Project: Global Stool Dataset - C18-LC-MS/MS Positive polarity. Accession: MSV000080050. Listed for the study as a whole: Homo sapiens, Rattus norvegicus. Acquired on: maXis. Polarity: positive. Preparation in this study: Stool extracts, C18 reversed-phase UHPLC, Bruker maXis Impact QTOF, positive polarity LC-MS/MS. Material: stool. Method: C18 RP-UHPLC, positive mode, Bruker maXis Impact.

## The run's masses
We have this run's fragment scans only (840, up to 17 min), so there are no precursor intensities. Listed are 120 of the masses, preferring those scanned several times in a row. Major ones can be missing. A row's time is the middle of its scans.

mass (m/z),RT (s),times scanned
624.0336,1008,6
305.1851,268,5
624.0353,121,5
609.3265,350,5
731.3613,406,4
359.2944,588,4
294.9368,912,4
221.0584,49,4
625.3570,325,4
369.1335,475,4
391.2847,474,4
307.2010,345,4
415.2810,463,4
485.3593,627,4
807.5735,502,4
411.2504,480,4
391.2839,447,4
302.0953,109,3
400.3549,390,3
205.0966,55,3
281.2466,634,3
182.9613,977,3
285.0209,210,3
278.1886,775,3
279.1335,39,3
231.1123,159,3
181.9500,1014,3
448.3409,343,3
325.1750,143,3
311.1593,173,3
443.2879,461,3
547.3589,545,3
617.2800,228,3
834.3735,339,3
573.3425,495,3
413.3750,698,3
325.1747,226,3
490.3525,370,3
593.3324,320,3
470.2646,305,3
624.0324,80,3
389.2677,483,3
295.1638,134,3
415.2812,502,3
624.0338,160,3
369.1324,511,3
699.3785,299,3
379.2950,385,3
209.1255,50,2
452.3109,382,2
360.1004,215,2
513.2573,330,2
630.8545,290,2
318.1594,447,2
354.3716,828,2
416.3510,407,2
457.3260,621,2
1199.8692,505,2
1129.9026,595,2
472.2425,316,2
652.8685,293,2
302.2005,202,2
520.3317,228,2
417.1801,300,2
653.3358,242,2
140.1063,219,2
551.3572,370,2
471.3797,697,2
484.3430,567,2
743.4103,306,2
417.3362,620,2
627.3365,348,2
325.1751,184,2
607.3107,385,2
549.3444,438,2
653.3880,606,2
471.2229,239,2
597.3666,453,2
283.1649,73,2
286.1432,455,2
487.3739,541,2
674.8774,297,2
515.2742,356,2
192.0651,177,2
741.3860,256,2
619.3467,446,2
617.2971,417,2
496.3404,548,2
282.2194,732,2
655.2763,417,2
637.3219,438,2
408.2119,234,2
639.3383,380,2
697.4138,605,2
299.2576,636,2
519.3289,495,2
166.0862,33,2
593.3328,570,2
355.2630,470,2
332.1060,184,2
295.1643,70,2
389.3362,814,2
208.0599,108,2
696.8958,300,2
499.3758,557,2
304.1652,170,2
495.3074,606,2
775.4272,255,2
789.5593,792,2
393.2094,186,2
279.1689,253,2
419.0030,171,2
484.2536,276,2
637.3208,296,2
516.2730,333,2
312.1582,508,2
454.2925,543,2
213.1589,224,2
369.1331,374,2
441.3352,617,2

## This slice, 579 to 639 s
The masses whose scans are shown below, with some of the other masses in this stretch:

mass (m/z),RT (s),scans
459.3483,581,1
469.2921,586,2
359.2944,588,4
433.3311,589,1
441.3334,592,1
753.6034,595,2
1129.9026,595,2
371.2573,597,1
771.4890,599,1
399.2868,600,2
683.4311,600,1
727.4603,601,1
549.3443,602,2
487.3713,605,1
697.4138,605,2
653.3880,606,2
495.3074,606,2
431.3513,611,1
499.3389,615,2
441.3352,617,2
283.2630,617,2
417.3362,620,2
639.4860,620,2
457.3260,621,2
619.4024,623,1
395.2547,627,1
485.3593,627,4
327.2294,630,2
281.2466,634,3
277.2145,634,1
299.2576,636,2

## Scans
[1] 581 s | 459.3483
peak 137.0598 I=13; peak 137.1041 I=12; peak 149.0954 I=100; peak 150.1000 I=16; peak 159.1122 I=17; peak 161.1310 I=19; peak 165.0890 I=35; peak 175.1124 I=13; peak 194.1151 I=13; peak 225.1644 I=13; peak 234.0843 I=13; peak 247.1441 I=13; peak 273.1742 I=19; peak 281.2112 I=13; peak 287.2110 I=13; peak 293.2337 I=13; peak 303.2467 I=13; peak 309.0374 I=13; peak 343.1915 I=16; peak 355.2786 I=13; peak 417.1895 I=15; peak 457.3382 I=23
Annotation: Tentative composition C29H47O4+. This scan alone may not settle the call. Much of the strong signal is not assigned to this ion.

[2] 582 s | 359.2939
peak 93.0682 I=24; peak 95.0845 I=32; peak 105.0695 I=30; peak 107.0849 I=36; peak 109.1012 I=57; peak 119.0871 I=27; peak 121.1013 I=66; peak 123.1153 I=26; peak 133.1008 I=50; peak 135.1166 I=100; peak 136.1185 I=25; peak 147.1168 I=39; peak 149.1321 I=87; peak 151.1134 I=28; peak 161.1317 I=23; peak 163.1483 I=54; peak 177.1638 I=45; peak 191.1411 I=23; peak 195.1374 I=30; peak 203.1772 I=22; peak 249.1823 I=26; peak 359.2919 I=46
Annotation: [M+H-H2O]+ of C24H40O3; best candidate, uncertain: Lithocholic acid, CC(CCC(=O)O)C1CCC2C3CCC4CC(O)CCC4(C)C3CCC12C. Class: Steroids and steroid derivatives.
Chance of each structure for C24H40O3 [M+H-H2O]+: Lithocholic acid, CC(CCC(=O)O)C1CCC2C3CCC4CC(O)CCC4(C)C3CCC12C 58%; CC(CCC(=O)O)C1CCC2C3CCC4CCCC(O)C4(C)C3CCC12C 4%; 7alpha-Hydroxy-5beta-cholan-24-oic Acid, CC(CCC(=O)O)C1CCC2C3C(O)CC4CCCCC4(C)C3CCC12C 3%; something else 35%
Peak formulas, by exact mass: 359.2919 = C24H39O2+ (precursor); 195.1374 = C12H19O2+; 177.1638 = C13H21+; 163.1483 = C12H19+; 161.1317 = C12H17+; 149.1321 = C11H17+; 147.1168 = C11H15+; 135.1166 = C10H15+; 133.1008 = C10H13+; 121.1013 = C9H13+; 109.1012 = C8H13+; 107.0849 = C8H11+; 105.0695 = C8H9+; 95.0845 = C7H11+

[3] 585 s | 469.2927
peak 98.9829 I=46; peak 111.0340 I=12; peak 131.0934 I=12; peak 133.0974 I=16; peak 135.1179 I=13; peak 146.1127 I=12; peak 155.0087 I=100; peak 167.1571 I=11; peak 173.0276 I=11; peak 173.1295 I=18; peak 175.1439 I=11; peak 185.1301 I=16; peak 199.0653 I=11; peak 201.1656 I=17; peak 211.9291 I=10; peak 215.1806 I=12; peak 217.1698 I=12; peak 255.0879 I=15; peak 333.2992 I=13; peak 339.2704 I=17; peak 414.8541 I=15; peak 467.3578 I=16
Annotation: Tentative composition C22H46O8P+. This scan alone may not settle the call. Much of the strong signal is not assigned to this ion.

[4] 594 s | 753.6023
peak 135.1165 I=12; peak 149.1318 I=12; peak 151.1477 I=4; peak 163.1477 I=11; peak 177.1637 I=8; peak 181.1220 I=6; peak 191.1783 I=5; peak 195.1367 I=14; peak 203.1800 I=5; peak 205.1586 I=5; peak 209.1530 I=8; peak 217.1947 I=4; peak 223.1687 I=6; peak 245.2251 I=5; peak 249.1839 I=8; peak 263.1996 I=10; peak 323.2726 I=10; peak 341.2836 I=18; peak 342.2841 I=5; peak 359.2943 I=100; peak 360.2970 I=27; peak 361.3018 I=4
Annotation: Ion formula C48H81O6+; adduct and structure open. Class: Steroids and steroid derivatives.
Peak formulas, by exact mass: 359.2943 = C24H39O2+; 341.2836 = C24H37O+; 323.2726 = C24H35+; 263.1996 = C17H27O2+; 249.1839 = C16H25O2+; 245.2251 = C18H29+; 223.1687 = C14H23O2+; 217.1947 = C16H25+; 209.1530 = C13H21O2+; 205.1586 = C14H21O+; 195.1367 = C12H19O2+; 191.1783 = C14H23+; 181.1220 = C11H17O2+; 177.1637 = C13H21+; 163.1477 = C12H19+; 151.1477 = C11H19+; 149.1318 = C11H17+; 135.1165 = C10H15+

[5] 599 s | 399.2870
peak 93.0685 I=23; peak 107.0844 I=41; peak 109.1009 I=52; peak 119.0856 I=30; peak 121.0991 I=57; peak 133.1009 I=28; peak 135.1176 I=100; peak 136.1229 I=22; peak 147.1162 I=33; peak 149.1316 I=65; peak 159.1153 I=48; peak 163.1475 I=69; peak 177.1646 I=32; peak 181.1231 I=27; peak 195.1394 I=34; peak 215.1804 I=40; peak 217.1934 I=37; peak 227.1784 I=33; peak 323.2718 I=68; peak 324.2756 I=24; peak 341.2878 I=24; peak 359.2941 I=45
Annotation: Ion formula C24H40NaO3+; adduct and structure open. Class: Steroids and steroid derivatives.
Peak formulas, by exact mass: 359.2941 = C24H39O2+ (loss of HNaO); 323.2718 = C24H35+; 227.1784 = C17H23+; 217.1934 = C16H25+; 163.1475 = C12H19+; 159.1153 = C12H15+; 149.1316 = C11H17+; 147.1162 = C11H15+; 133.1009 = C10H13+; 119.0856 = C9H11+; 109.1009 = C8H13+; 107.0844 = C8H11+

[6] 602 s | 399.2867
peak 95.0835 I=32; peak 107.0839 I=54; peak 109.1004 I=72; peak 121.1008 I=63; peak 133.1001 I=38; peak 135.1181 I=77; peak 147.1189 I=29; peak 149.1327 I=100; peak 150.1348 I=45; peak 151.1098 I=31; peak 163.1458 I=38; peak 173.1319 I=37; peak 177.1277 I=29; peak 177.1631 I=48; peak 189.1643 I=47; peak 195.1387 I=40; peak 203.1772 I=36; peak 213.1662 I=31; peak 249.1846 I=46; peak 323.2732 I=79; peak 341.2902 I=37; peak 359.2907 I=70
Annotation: Ion formula C24H40NaO3+; adduct and structure open. Class: Steroids and steroid derivatives.
Peak formulas, by exact mass: 323.2732 = C24H35+; 249.1846 = C16H25O2+; 177.1631 = C13H21+; 177.1277 = C12H17O+; 173.1319 = C13H17+; 149.1327 = C11H17+; 133.1001 = C10H13+; 121.1008 = C9H13+; 109.1004 = C8H13+

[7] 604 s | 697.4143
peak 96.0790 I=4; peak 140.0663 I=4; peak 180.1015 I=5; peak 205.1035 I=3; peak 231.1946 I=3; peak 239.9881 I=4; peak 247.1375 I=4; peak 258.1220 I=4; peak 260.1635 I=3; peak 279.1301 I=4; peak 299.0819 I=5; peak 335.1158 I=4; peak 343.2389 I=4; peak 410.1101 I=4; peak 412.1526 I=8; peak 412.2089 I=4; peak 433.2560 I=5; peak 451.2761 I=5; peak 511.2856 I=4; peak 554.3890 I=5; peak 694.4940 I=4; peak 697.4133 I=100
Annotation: Tentative composition C35H62NaO12+. This ion alone may not settle the call.

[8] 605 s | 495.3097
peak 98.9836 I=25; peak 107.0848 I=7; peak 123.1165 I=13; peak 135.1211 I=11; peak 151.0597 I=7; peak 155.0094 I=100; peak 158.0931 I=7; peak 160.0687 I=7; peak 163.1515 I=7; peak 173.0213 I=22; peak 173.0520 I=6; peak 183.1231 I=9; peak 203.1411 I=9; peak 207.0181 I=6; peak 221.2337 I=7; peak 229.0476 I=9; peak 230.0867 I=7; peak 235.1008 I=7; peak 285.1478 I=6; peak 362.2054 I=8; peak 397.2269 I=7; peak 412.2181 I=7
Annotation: Tentative composition C24H48O8P+. This scan alone may not settle the call.
Peak formulas, by exact mass: 173.0213 = C3H10O6P+; 155.0094 = C3H8O5P+; 151.0597 = C5H11O5+; 123.1165 = C9H15+; 107.0848 = C8H11+; 98.9836 = H4O4P+

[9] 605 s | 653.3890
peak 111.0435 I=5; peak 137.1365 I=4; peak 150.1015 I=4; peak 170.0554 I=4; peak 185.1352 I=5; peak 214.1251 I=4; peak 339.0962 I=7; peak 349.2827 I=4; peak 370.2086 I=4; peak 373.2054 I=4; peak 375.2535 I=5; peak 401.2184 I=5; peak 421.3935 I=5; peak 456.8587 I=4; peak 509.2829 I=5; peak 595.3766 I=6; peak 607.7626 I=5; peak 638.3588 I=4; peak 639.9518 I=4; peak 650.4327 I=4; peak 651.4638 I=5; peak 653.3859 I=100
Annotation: Tentative composition C33H58NaO11+. This ion alone may not settle the call.

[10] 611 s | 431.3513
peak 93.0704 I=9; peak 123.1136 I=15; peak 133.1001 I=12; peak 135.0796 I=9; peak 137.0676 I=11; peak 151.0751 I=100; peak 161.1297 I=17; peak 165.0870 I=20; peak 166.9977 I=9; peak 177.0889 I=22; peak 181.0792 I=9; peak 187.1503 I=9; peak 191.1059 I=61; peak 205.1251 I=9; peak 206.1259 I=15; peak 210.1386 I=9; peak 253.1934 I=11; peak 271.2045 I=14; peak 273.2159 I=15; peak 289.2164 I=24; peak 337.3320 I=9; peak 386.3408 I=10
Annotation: Ion formula C28H47O3+; adduct and structure open.
Peak formulas, by exact mass: 289.2164 = C19H29O2+; 271.2045 = C19H27O+; 191.1059 = C12H15O2+; 151.0751 = C9H11O2+; 135.0796 = C9H11O+; 133.1001 = C10H13+; 93.0704 = C7H9+

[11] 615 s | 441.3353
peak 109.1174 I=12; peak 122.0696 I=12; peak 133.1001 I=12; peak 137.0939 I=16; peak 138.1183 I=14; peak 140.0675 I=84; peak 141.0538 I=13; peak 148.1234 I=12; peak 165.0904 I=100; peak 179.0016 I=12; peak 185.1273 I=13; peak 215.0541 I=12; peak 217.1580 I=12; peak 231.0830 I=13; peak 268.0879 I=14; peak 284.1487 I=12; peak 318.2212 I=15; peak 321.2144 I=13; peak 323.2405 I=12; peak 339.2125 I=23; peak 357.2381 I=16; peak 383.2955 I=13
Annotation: Tentative composition C29H45O3+. Much of the strong signal is not assigned to this ion.

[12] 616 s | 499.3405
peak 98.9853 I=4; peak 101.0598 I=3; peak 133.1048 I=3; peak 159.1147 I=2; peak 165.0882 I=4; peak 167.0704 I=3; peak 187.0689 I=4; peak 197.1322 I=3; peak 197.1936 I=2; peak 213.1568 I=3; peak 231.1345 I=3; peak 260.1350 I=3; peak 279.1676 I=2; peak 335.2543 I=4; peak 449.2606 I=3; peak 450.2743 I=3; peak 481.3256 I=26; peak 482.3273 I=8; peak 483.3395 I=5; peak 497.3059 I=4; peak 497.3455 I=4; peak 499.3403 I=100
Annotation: Tentative composition C29H48NaO5+. This scan alone may not settle the call.
Peak formulas, by exact mass: 499.3403 = C29H48NaO5+ (precursor); 481.3256 = C29H46NaO4+ (loss of H2O); 335.2543 = C19H36NaO3+; 231.1345 = C13H20NaO2+; 197.1322 = C15H17+; 167.0704 = C9H11O3+; 165.0882 = C8H14NaO2+; 101.0598 = C5H9O2+

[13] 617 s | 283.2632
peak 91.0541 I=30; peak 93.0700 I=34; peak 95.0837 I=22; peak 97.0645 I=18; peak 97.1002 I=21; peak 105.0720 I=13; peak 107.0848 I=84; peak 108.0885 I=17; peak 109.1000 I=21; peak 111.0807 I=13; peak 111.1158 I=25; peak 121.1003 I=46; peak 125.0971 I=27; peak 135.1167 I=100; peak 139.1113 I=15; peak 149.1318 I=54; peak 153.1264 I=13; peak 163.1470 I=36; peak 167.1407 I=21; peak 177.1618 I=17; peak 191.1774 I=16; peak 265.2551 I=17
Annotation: C18H35O2+; most likely C18H34O2 as [M+H]+. No structure assigned. Class: Fatty Acyls.
Peak formulas, by exact mass: 153.1264 = C10H17O+; 149.1318 = C11H17+; 139.1113 = C9H15O+; 135.1167 = C10H15+; 121.1003 = C9H13+; 111.1158 = C8H15+; 111.0807 = C7H11O+; 109.1000 = C8H13+; 107.0848 = C8H11+; 97.1002 = C7H13+; 97.0645 = C6H9O+; 93.0700 = C7H9+; 91.0541 = C7H7+

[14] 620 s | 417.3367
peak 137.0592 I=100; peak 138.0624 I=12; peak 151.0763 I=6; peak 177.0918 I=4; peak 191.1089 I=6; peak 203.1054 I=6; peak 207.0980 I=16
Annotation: Ion formula C27H45O3+; adduct and structure open. This scan alone may not settle the call.
Peak formulas, by exact mass: 203.1054 = C13H15O2+; 137.0592 = C8H9O2+

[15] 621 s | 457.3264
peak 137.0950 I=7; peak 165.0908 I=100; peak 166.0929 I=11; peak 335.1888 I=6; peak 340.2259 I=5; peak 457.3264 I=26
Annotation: Ranked ion formulas (unconfirmed): C24H45N2O6+, score 0.16. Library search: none.

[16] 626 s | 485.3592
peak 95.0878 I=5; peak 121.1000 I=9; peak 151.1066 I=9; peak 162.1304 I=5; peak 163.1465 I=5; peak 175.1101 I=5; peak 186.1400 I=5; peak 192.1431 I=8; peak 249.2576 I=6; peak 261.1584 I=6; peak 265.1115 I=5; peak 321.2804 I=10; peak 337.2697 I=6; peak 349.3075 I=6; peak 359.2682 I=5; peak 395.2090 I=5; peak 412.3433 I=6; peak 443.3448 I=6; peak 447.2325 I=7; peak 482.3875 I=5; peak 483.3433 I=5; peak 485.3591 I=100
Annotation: Tentative composition C31H49O4+. This scan alone may not settle the call.

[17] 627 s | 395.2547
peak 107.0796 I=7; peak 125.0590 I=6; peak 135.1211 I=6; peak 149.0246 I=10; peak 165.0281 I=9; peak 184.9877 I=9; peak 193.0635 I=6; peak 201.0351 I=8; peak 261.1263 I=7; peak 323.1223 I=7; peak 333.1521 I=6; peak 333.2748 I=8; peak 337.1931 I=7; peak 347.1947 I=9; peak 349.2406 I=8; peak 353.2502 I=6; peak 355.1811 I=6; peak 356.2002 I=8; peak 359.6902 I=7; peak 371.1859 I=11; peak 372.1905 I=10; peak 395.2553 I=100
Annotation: Ion formula C24H36NaO3+; adduct and structure open. This ion alone may not settle the call.

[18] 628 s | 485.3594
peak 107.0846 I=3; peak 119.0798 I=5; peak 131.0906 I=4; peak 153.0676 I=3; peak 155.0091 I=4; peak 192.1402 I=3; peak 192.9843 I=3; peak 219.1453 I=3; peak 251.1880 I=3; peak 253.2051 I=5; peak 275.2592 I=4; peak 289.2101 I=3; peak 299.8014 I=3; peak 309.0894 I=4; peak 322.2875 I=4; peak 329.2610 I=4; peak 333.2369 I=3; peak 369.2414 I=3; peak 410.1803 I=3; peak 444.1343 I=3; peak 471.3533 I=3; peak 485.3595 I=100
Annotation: Tentative composition C31H49O4+. This scan alone may not settle the call.

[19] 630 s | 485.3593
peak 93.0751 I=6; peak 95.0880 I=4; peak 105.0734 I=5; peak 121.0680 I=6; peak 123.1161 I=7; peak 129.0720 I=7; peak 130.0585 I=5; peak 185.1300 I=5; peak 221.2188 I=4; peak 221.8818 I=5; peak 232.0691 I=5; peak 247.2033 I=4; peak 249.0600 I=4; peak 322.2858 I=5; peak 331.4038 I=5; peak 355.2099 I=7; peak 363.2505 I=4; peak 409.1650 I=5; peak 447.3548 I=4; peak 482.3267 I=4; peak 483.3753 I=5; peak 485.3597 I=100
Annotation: Tentative composition C31H49O4+. This scan alone may not settle the call.

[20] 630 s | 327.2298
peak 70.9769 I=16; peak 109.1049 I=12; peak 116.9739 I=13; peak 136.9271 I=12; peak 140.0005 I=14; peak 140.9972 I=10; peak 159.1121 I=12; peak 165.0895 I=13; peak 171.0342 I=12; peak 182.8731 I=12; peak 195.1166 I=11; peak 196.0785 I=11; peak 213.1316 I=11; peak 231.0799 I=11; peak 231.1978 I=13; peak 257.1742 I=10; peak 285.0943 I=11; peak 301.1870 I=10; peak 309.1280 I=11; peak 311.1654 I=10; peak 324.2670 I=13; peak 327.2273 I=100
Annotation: Tentative composition C20H32NaO2+. This scan alone may not settle the call. Much of the strong signal is not assigned to this ion.

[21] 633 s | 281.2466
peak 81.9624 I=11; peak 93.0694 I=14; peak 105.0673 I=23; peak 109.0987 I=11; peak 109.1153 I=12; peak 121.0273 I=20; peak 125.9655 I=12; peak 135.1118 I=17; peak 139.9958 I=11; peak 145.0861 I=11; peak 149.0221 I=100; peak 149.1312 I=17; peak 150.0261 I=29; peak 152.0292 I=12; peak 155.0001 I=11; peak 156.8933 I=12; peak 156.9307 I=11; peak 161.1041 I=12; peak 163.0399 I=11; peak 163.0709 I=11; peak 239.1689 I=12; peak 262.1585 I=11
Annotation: Tentative composition C18H33O2+. Much of the strong signal is not assigned to this ion.

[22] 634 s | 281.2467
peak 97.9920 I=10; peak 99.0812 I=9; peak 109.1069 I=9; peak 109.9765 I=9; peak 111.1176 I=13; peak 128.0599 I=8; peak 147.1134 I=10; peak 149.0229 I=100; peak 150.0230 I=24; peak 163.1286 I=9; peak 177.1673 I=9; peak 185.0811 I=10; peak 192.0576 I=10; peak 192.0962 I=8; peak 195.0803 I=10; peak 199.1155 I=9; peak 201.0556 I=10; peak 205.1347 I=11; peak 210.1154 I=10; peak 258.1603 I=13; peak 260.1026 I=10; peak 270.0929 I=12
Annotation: Tentative composition C18H33O2+. Much of the strong signal is not assigned to this ion.

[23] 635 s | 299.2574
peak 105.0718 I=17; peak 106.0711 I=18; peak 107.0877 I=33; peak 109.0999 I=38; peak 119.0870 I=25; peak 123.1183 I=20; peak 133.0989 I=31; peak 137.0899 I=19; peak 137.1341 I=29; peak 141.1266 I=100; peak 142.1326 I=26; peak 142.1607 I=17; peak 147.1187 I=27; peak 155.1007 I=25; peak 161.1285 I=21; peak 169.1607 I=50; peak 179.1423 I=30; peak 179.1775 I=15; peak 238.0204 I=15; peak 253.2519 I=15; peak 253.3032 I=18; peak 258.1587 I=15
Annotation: Ion formula C18H35O3+; adduct and structure open. Much of the strong signal is not assigned to this ion.

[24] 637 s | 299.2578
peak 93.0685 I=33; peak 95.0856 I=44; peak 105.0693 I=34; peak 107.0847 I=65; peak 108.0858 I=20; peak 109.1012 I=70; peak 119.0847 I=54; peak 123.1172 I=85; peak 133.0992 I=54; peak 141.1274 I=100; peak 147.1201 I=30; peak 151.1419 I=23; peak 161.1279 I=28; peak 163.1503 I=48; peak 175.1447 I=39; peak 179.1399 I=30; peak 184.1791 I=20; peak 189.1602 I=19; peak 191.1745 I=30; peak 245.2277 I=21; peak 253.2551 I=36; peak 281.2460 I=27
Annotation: Mass differences fit H2O to 281.2460. Ranked ion formulas (unconfirmed): C18H35O3+, score 0.91. Assuming C18H35O3+: assigned product ions: 281.2460 C18H33O2+, 141.1274 C9H17O+, 123.1172 C9H15+, 119.0847 C9H11+, 109.1012 C8H13+, 107.0847 C8H11+, 105.0693 C8H9+, 95.0856 C7H11+, 93.0685 C7H9+. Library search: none.

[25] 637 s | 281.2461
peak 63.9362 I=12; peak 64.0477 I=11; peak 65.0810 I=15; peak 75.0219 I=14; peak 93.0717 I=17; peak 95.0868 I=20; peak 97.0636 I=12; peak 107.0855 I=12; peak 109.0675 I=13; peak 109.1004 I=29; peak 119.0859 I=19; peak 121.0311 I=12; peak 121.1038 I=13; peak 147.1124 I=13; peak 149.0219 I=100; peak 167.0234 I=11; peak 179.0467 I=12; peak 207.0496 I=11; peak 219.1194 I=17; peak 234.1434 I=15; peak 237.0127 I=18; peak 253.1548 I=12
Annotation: Tentative composition C18H33O2+. Much of the strong signal is not assigned to this ion.

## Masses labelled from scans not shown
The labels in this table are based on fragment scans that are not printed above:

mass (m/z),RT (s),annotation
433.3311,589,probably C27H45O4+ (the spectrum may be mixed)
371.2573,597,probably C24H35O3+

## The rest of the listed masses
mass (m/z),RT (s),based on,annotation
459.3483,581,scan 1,tentatively C29H47O4+ (the spectrum may be mixed)
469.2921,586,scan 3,tentatively C22H46O8P+ (the spectrum may be mixed)
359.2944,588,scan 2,"tentatively Lithocholic acid, C24H40O3 [M+H-H2O]+"
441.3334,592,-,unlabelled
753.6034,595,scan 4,C48H81O6+
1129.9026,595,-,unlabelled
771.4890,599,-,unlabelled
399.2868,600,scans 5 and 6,C24H40NaO3+
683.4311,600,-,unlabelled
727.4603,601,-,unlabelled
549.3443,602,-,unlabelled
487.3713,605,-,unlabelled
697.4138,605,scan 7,tentatively C35H62NaO12+
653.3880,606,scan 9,tentatively C33H58NaO11+
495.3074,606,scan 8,tentatively C24H48O8P+
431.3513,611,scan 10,C28H47O3+
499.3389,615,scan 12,tentatively C29H48NaO5+
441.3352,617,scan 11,tentatively C29H45O3+ (the spectrum may be mixed)
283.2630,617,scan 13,probably C18H34O2 [M+H]+
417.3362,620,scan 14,probably C27H45O3+
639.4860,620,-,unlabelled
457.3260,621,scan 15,unlabelled
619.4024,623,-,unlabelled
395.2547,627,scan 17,probably C24H36NaO3+
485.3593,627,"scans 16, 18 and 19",tentatively C31H49O4+
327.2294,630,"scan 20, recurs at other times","tentatively C20H32NaO2+ (the spectrum may be mixed) (perhaps background, or a peak's tail)"
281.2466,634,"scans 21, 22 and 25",tentatively C18H33O2+ (the spectrum may be mixed)
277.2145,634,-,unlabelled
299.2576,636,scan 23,probably C18H35O3+ (the spectrum may be mixed)